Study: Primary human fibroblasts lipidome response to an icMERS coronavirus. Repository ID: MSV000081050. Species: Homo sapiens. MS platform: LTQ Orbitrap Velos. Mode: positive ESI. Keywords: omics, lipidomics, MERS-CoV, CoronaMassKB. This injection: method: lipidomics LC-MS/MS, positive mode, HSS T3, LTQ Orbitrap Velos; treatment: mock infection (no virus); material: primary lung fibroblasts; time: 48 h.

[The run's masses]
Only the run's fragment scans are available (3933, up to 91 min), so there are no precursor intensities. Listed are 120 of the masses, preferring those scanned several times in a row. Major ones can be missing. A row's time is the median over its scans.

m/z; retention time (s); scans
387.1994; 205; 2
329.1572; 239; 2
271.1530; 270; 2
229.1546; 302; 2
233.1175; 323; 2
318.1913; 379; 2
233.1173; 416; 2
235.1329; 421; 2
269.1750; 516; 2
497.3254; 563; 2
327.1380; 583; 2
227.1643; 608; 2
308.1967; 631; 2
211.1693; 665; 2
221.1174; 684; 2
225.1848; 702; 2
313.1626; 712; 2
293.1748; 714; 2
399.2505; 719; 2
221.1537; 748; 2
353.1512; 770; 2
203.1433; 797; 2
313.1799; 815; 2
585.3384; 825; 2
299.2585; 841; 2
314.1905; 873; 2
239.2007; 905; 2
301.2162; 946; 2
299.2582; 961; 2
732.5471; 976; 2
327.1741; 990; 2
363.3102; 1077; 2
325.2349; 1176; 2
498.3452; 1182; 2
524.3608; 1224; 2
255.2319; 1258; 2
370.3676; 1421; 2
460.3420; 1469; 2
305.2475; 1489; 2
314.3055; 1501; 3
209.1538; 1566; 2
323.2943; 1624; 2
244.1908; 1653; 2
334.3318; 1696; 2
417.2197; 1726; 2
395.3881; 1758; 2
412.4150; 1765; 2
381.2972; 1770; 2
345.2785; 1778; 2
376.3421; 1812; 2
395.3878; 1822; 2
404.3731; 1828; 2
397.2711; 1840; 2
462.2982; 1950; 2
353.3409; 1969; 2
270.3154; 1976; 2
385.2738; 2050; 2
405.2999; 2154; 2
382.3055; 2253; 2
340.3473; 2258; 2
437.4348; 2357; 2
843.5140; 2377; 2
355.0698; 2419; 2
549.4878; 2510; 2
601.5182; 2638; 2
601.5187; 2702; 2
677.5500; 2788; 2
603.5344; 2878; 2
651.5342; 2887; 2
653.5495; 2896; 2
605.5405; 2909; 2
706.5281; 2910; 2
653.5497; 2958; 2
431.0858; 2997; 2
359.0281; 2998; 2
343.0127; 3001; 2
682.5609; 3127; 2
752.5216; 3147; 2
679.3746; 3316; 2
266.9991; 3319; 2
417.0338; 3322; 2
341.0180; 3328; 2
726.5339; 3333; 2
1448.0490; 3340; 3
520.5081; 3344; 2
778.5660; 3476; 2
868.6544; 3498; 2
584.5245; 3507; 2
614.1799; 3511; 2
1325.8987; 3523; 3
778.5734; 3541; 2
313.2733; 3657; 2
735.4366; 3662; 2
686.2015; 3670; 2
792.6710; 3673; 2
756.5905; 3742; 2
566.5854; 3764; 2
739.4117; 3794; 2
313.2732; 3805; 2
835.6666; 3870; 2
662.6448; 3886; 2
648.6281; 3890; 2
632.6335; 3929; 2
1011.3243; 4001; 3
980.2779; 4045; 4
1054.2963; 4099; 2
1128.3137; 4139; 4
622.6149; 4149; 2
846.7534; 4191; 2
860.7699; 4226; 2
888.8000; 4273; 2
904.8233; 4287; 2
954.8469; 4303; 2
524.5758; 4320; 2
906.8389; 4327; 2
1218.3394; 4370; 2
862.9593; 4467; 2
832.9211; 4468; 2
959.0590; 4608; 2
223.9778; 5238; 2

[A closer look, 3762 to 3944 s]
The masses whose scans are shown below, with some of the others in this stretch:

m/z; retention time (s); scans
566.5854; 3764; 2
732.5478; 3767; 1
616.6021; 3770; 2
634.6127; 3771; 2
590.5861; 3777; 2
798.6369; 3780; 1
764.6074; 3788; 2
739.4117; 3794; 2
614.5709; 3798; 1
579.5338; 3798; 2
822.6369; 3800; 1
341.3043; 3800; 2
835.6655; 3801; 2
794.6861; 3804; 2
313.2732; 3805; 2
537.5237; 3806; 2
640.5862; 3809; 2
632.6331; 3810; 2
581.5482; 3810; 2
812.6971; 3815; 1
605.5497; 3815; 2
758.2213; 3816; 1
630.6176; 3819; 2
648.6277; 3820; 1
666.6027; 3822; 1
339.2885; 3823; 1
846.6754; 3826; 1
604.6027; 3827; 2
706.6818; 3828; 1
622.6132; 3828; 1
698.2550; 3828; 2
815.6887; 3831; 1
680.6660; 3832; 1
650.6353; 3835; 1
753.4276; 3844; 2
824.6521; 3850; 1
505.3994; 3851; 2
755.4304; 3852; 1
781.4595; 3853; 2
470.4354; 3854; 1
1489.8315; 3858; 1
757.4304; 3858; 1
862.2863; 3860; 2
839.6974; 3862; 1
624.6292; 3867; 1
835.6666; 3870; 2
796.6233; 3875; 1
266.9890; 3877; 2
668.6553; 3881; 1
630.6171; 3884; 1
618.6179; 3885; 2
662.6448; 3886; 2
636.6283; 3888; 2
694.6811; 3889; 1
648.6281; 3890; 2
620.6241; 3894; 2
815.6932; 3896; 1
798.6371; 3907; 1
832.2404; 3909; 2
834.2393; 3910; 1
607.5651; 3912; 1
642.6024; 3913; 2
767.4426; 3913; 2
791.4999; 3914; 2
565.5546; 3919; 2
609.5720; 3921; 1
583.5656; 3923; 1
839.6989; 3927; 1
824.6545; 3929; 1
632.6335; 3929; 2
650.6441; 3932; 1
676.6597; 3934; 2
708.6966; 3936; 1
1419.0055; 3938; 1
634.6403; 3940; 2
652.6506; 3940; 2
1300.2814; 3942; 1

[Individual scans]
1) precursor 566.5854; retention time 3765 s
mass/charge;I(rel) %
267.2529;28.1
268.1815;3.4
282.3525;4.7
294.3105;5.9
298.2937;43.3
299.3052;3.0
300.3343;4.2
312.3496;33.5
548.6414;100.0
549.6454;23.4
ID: Composition C37H76NO2+; not identified further. This scan alone may not settle the call. Much of the strong signal is not assigned to this ion.

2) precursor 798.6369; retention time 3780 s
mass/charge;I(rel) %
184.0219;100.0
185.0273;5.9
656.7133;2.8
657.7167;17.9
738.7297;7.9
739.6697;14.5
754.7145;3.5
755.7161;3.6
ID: Best ion formula, uncertain: C46H89NO7P+. Much of the strong signal is not assigned to this ion.

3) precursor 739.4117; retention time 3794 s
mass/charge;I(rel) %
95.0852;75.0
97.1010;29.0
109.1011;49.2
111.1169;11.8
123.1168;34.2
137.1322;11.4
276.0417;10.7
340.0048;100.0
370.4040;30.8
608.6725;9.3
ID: By mass alone: 137.1322 C10H17+, 123.1168 C9H15+, 111.1169 C8H15+, 109.1011 C8H13+, 97.1010 C7H13+, 95.0852 C7H11+. No formula scored well. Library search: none.

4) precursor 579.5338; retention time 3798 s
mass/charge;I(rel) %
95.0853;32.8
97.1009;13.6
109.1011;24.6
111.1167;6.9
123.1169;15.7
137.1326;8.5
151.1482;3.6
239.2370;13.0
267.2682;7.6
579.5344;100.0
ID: Best ion formula, uncertain: C37H71O4+.
Annotated peaks: 95.0853: C7H11+; 97.1009: C7H13+; 109.1011: C8H13+; 111.1167: C8H15+; 123.1169: C9H15+; 137.1326: C10H17+; 151.1482: C11H19+; 239.2370: C16H31O+; 267.2682: C18H35O+; 579.5344: C37H71O4+ (precursor)

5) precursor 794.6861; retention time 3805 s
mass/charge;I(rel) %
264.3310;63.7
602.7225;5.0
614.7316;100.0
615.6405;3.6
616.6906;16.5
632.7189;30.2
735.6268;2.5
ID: Composition C48H92NO7+; not identified further. This scan alone may not settle the call. Much of the strong signal is not assigned to this ion.

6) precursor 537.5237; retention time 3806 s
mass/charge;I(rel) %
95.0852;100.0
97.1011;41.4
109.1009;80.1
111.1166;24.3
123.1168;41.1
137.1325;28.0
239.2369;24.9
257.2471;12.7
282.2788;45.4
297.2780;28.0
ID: By mass alone: 137.1325 C10H17+, 123.1168 C9H15+, 111.1166 C8H15+, 109.1009 C8H13+, 97.1011 C7H13+, 95.0852 C7H11+. No formula scored well. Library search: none.

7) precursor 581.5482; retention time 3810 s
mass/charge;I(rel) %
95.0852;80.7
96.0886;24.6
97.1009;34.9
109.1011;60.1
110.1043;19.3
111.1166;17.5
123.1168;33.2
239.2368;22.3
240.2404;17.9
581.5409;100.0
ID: By mass alone: 123.1168 C9H15+, 111.1166 C8H15+, 109.1011 C8H13+, 97.1009 C7H13+, 95.0852 C7H11+. Candidate ion formulas, none certain: C37H73O4+, score 0.19. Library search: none.

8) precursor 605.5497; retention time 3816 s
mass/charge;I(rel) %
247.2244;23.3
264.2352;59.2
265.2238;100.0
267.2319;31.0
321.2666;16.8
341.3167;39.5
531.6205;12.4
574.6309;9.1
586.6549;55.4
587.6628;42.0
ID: Composition C39H73O4+; not identified further. This scan alone may not settle the call.

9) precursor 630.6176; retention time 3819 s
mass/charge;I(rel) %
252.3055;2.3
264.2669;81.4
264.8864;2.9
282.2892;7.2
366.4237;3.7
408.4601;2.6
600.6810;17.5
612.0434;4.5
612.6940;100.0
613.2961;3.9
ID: Composition C42H80NO2+; not identified further. This scan alone may not settle the call. Much of the strong signal is not assigned to this ion.

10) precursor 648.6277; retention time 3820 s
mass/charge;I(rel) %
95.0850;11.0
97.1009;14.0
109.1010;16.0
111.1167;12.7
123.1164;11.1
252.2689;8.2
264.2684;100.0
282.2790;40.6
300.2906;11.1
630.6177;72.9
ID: Level 3: Cer 18:1;O2/24:1 | C42H81NO3 | [M+H]+.
Annotated peaks: 95.0850: C7H11+; 97.1009: C7H13+; 109.1010: C8H13+; 111.1167: C8H15+; 123.1164: C9H15+; 252.2689: C17H34N+; 264.2684: C18H34N+; 282.2790: C18H36NO+; 300.2906: C18H38NO2+; 630.6177: C42H80NO2+ (H2O lost)

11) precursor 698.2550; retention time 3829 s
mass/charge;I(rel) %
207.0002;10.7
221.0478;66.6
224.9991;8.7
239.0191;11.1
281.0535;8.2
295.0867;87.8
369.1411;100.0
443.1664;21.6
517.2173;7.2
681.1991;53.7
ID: Likely siloxane background ion. This scan alone may not settle the call.

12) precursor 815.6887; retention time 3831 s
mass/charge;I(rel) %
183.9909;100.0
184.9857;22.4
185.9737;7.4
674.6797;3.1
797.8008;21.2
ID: Tentatively the lipid SM 42:2;O2 (C47H93N2O6P, [M+H]+). What was isolated is the M+2 isotope of that ion.

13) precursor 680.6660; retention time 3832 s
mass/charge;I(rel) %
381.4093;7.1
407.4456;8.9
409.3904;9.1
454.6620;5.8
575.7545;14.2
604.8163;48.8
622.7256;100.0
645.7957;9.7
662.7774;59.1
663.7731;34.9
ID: Likely inorganic or metal-containing ion.

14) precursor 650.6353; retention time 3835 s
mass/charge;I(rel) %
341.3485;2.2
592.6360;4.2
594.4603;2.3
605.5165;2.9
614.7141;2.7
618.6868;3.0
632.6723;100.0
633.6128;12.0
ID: Best ion formula, uncertain: C42H82NO3+. What was isolated is the M+2 isotope of that ion.

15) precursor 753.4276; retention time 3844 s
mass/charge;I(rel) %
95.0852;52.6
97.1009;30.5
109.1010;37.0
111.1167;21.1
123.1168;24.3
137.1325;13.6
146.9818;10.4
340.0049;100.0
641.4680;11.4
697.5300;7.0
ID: By mass alone: 137.1325 C10H17+, 123.1168 C9H15+, 111.1167 C8H15+, 109.1010 C8H13+, 97.1009 C7H13+, 95.0852 C7H11+. No formula scored well. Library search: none.

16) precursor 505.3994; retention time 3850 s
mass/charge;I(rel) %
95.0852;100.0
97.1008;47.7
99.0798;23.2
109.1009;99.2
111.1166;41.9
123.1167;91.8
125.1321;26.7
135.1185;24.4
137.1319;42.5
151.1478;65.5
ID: Candidate ion formulas, none certain: C30H53N2O4+, score 0.67. If right, neutral C30H52N2O4, [M+H]+. If C30H53N2O4+: assigned ions: 151.1478 C11H19+, 137.1319 C10H17+, 125.1321 C9H17+, 123.1167 C9H15+, 111.1166 C8H15+, 109.1009 C8H13+, 99.0798 C6H11O+, 97.1008 C7H13+, 95.0852 C7H11+. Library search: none.

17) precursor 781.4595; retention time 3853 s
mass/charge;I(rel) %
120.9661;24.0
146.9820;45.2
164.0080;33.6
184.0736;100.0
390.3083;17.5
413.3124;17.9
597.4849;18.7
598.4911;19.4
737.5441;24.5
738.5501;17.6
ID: No formula scored well. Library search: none.

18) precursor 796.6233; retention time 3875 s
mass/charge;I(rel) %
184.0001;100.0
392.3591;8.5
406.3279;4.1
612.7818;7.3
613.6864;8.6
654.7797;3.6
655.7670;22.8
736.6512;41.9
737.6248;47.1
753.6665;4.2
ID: Best ion formula, uncertain: C46H87NO7P+. This scan alone may not settle the call.

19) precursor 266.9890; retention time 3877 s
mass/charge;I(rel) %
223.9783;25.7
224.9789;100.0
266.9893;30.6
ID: Likely inorganic or metal-containing ion.

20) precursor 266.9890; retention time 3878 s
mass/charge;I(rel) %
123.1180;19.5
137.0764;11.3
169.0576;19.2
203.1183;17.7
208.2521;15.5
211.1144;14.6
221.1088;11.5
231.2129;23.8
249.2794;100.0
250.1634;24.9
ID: Likely inorganic or metal-containing ion. This scan alone may not settle the call.

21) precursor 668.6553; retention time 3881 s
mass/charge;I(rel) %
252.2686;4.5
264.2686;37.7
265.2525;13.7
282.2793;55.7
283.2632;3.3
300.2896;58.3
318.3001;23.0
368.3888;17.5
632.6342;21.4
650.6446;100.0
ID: Likely the lipid Cer 42:0;O3 (C42H85NO4, [M+H]+).
Annotated peaks: 252.2686: C17H34N+; 264.2686: C18H34N+; 265.2525: C18H33O+; 282.2793: C18H36NO+; 300.2896: C18H38NO2+; 318.3001: C18H40NO3+; 368.3888: C24H50NO+; 632.6342: C42H82NO2+ (2 H2O lost); 650.6446: C42H84NO3+ (H2O lost)

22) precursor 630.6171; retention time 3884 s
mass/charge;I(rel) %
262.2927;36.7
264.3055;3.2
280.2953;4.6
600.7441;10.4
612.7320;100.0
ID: Best ion formula, uncertain: C42H80NO2+. This scan alone may not settle the call. Much of the strong signal is not assigned to this ion.

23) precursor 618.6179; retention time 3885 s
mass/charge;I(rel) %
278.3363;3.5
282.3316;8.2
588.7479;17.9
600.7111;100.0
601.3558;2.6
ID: Likely inorganic or metal-containing ion.

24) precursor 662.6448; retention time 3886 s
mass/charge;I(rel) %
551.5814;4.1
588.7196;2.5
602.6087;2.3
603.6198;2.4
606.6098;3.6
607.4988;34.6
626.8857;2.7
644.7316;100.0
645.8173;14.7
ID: Likely inorganic or metal-containing ion.

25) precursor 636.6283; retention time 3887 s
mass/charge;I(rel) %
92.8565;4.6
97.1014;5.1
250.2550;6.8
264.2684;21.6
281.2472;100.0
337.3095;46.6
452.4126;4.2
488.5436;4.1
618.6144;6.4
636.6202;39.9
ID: Likely the lipid Cer 41:1;O2 (C41H81NO3, [M+H]+).
Annotated peaks: 97.1014: C7H13+; 264.2684: C18H34N+; 281.2472: C18H33O2+; 337.3095: C22H41O2+

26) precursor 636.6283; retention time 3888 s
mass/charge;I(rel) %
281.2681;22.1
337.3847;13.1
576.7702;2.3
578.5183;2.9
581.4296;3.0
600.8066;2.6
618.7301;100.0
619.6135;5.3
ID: Composition C41H82NO3+; not identified further. This scan alone may not settle the call. Much of the strong signal is not assigned to this ion.

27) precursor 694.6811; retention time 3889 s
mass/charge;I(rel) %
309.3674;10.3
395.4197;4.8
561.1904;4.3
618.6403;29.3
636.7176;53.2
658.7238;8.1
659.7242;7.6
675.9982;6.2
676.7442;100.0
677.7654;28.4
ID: Likely inorganic or metal-containing ion.

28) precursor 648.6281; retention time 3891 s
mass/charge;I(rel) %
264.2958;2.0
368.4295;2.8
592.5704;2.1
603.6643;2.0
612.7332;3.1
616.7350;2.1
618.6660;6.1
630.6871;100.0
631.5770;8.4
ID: Composition C42H82NO3+; not identified further. This scan alone may not settle the call. Much of the strong signal is not assigned to this ion.

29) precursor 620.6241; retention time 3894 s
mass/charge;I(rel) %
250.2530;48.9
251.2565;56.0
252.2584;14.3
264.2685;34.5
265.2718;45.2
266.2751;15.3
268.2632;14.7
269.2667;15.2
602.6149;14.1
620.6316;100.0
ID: Best ion formula, uncertain: C41H80NO2+. What was isolated is the M+2 isotope of that ion.

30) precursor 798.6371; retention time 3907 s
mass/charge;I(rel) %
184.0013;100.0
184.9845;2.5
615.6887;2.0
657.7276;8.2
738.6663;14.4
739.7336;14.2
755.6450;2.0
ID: Tentatively the lipid PC 38:1 (C46H90NO8P, [M+H-H2O]+).
Annotated peaks: 184.0013: C3H7NO6P+

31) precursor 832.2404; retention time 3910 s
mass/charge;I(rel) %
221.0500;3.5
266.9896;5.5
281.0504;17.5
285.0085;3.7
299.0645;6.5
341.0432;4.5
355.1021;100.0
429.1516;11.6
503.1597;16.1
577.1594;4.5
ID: Likely siloxane background ion. This scan alone may not settle the call.

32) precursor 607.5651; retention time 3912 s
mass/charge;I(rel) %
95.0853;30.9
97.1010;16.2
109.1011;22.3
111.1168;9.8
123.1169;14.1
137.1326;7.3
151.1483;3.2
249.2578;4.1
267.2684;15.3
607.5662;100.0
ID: Composition C39H75O4+; not identified further. Likely class: Glycerolipids.
Annotated peaks: 95.0853: C7H11+; 97.1010: C7H13+; 109.1011: C8H13+; 111.1168: C8H15+; 123.1169: C9H15+; 137.1326: C10H17+; 151.1483: C11H19+; 249.2578: C18H33+; 267.2684: C18H35O+; 607.5662: C39H75O4+ (precursor)

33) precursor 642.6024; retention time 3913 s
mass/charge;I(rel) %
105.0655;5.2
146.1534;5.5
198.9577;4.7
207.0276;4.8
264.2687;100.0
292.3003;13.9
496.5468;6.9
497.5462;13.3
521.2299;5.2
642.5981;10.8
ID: Best ion formula, uncertain: C39H80NO5+. This scan alone may not settle the call.
Annotated peaks: 264.2687: C18H34N+; 292.3003: C20H38N+; 496.5468: C33H70NO+; 642.5981: C39H80NO5+ (precursor)

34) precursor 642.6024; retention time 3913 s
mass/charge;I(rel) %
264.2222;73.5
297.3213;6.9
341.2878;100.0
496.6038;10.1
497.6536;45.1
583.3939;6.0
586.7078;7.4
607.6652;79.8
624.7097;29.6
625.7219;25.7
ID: Best ion formula, uncertain: C39H80NO5+. Much of the strong signal is not assigned to this ion.

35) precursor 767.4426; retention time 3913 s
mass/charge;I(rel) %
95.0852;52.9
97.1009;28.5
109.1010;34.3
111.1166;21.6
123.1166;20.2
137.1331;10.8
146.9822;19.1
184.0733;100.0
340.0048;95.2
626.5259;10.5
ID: By mass alone: 137.1331 C10H17+, 123.1166 C9H15+, 111.1166 C8H15+, 109.1010 C8H13+, 97.1009 C7H13+, 95.0852 C7H11+. No formula scored well. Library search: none.

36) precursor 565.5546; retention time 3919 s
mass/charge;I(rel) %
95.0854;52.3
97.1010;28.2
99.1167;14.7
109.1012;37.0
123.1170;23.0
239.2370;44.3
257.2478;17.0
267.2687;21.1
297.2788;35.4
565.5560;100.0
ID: Candidate ion formulas, none certain: C37H73O3+, score 0.80. If right, neutral C37H72O3, [M+H]+. If C37H73O3+: assigned product ions: 297.2788 C19H37O2+, 267.2687 C18H35O+, 257.2478 C16H33O2+, 239.2370 C16H31O+, 123.1170 C9H15+, 109.1012 C8H13+, 99.1167 C7H15+, 97.1010 C7H13+, 95.0854 C7H11+. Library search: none.

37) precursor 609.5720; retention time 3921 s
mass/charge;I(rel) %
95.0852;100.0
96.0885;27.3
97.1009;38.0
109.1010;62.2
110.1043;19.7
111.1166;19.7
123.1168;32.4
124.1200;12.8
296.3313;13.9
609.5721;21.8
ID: Best ion formula, uncertain: C39H75O4+. What was isolated is the M+2 isotope of that ion.

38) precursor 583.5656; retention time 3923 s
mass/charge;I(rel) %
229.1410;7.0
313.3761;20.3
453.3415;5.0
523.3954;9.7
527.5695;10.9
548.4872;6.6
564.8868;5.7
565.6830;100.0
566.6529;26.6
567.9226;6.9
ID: Best ion formula, uncertain: C37H75O4+. This scan alone may not settle the call. Much of the strong signal is not assigned to this ion.

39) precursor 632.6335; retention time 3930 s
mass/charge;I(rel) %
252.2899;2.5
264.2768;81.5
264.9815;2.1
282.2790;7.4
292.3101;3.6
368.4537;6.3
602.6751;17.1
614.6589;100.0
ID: Composition C42H82NO2+; not identified further. This scan alone may not settle the call. Much of the strong signal is not assigned to this ion.

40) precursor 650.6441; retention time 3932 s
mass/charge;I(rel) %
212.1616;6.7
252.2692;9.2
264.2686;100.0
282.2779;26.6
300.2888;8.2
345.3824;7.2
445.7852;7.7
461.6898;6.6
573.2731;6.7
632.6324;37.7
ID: Lipid: Cer 18:1;O2/24:0 (C42H83NO3, [M+H]+). Double-bond positions are not determined.
Annotated peaks: 252.2692: C17H34N+; 264.2686: C18H34N+; 282.2779: C18H36NO+; 300.2888: C18H38NO2+; 632.6324: C42H82NO2+ (H2O lost)

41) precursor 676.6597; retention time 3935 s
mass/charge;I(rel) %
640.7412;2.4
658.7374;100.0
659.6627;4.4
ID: Composition C44H86NO3+; not identified further. This scan alone may not settle the call. Much of the strong signal is not assigned to this ion.

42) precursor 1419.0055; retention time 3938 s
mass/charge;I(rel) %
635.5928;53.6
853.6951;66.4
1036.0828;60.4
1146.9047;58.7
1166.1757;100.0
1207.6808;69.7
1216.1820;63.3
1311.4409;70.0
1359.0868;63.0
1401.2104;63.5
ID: Best ion formula, uncertain: C77H146NO17P2+. Much of the strong signal is not assigned to this ion.

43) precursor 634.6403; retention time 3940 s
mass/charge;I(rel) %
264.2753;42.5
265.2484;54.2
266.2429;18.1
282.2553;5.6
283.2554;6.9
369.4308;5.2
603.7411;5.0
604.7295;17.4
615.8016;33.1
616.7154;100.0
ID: Best ion formula, uncertain: C42H82NO2+. What was isolated is the M+2 isotope of that ion.

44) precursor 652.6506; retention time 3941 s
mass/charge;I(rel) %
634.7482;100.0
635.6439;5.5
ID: Best ion formula, uncertain: C42H84NO3+. What was isolated is the M+2 isotope of that ion.

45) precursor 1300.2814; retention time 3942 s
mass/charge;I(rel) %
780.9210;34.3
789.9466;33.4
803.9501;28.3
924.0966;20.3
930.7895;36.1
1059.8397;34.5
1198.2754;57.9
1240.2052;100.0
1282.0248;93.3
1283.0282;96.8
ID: Best ion formula, uncertain: C84H167N2O6+. This ion alone may not settle the call.

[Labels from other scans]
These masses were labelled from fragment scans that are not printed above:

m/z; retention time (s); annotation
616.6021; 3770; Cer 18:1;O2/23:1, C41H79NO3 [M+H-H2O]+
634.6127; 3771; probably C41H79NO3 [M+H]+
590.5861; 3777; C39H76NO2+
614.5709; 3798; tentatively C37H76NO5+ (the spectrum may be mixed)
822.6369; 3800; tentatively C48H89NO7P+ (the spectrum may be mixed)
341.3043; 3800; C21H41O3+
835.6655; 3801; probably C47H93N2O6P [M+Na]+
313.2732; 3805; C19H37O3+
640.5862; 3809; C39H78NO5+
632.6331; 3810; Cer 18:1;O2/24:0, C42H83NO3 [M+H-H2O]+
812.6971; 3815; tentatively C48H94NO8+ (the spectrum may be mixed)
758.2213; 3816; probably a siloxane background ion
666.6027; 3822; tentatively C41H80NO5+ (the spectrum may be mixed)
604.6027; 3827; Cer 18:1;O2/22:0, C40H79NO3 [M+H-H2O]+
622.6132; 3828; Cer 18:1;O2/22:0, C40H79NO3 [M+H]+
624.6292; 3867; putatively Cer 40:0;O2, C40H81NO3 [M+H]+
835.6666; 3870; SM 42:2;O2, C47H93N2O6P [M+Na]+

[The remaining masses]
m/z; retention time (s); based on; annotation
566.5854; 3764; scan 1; probably C37H76NO2+ (the spectrum may be mixed)
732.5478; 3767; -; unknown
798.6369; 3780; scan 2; tentatively C46H89NO7P+ (the spectrum may be mixed)
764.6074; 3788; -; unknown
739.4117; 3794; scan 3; unknown
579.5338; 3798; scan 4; tentatively C37H71O4+
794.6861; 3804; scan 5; probably C48H92NO7+ (the spectrum may be mixed)
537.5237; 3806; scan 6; unknown
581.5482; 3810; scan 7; unknown
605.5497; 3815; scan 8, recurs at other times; probably C39H73O4+ (perhaps background, or a peak's tail)
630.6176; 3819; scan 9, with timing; probably [M+H-H2O]+ of the molecule that gives 648.6277 (Cer 18:1;O2/24:1)
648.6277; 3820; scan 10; Cer 18:1;O2/24:1, C42H81NO3 [M+H]+
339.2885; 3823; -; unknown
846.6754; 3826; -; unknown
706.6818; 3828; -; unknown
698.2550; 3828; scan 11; probably a siloxane background ion
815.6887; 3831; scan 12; perhaps an isotope peak of C47H94N2O6P+
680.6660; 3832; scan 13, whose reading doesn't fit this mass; unknown
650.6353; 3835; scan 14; perhaps an isotope peak of C42H82NO3+
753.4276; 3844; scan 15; unknown
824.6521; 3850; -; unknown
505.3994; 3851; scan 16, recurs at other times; unknown (perhaps background, or a peak's tail)
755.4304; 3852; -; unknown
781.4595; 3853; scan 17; unknown
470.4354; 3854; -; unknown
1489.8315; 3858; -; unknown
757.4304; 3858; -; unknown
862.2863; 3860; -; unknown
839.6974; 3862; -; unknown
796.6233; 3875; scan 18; tentatively C46H87NO7P+
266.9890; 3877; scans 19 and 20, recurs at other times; probably an inorganic or metal-containing ion (perhaps background, or a peak's tail)
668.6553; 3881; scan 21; likely Cer 42:0;O3, C42H85NO4 [M+H]+
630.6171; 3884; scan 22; tentatively C42H80NO2+ (the spectrum may be mixed)
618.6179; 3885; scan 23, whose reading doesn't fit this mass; unknown
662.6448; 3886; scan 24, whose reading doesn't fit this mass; unknown
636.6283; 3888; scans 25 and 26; likely Cer 41:1;O2, C41H81NO3 [M+H]+
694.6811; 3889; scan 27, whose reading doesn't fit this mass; unknown
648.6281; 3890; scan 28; probably C42H82NO3+ (the spectrum may be mixed)
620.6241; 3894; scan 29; perhaps an isotope peak of C41H80NO2+
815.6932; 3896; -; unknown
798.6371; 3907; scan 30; tentatively PC 38:1, C46H90NO8P [M+H-H2O]+
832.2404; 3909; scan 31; probably a siloxane background ion
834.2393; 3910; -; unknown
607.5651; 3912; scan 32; C39H75O4+
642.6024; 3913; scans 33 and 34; tentatively C39H80NO5+
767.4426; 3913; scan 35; unknown
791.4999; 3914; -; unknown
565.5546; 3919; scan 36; unknown
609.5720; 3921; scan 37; perhaps an isotope peak of C39H75O4+
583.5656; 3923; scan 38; tentatively C37H75O4+ (the spectrum may be mixed)
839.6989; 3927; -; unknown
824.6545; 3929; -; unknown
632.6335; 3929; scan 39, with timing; probably [M+H-H2O]+ of the molecule that gives 650.6441 (Cer 18:1;O2/24:0)
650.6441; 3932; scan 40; Cer 18:1;O2/24:0, C42H83NO3 [M+H]+
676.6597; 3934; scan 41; probably C44H86NO3+ (the spectrum may be mixed)
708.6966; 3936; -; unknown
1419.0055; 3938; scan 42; tentatively C77H146NO17P2+ (the spectrum may be mixed)
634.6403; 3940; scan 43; perhaps an isotope peak of C42H82NO2+
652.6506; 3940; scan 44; perhaps an isotope peak of C42H84NO3+
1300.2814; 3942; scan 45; tentatively C84H167N2O6+

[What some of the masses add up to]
- At 3820 s, 2 masses probably come from one molecule, Cer 18:1;O2/24:1 (C42H81NO3): 648.6277 [M+H]+ and 630.6176 [M+H-H2O]+.
- At 3932 s, 2 masses probably come from one molecule, Cer 18:1;O2/24:0 (C42H83NO3): 650.6441 [M+H]+ and 632.6335 [M+H-H2O]+.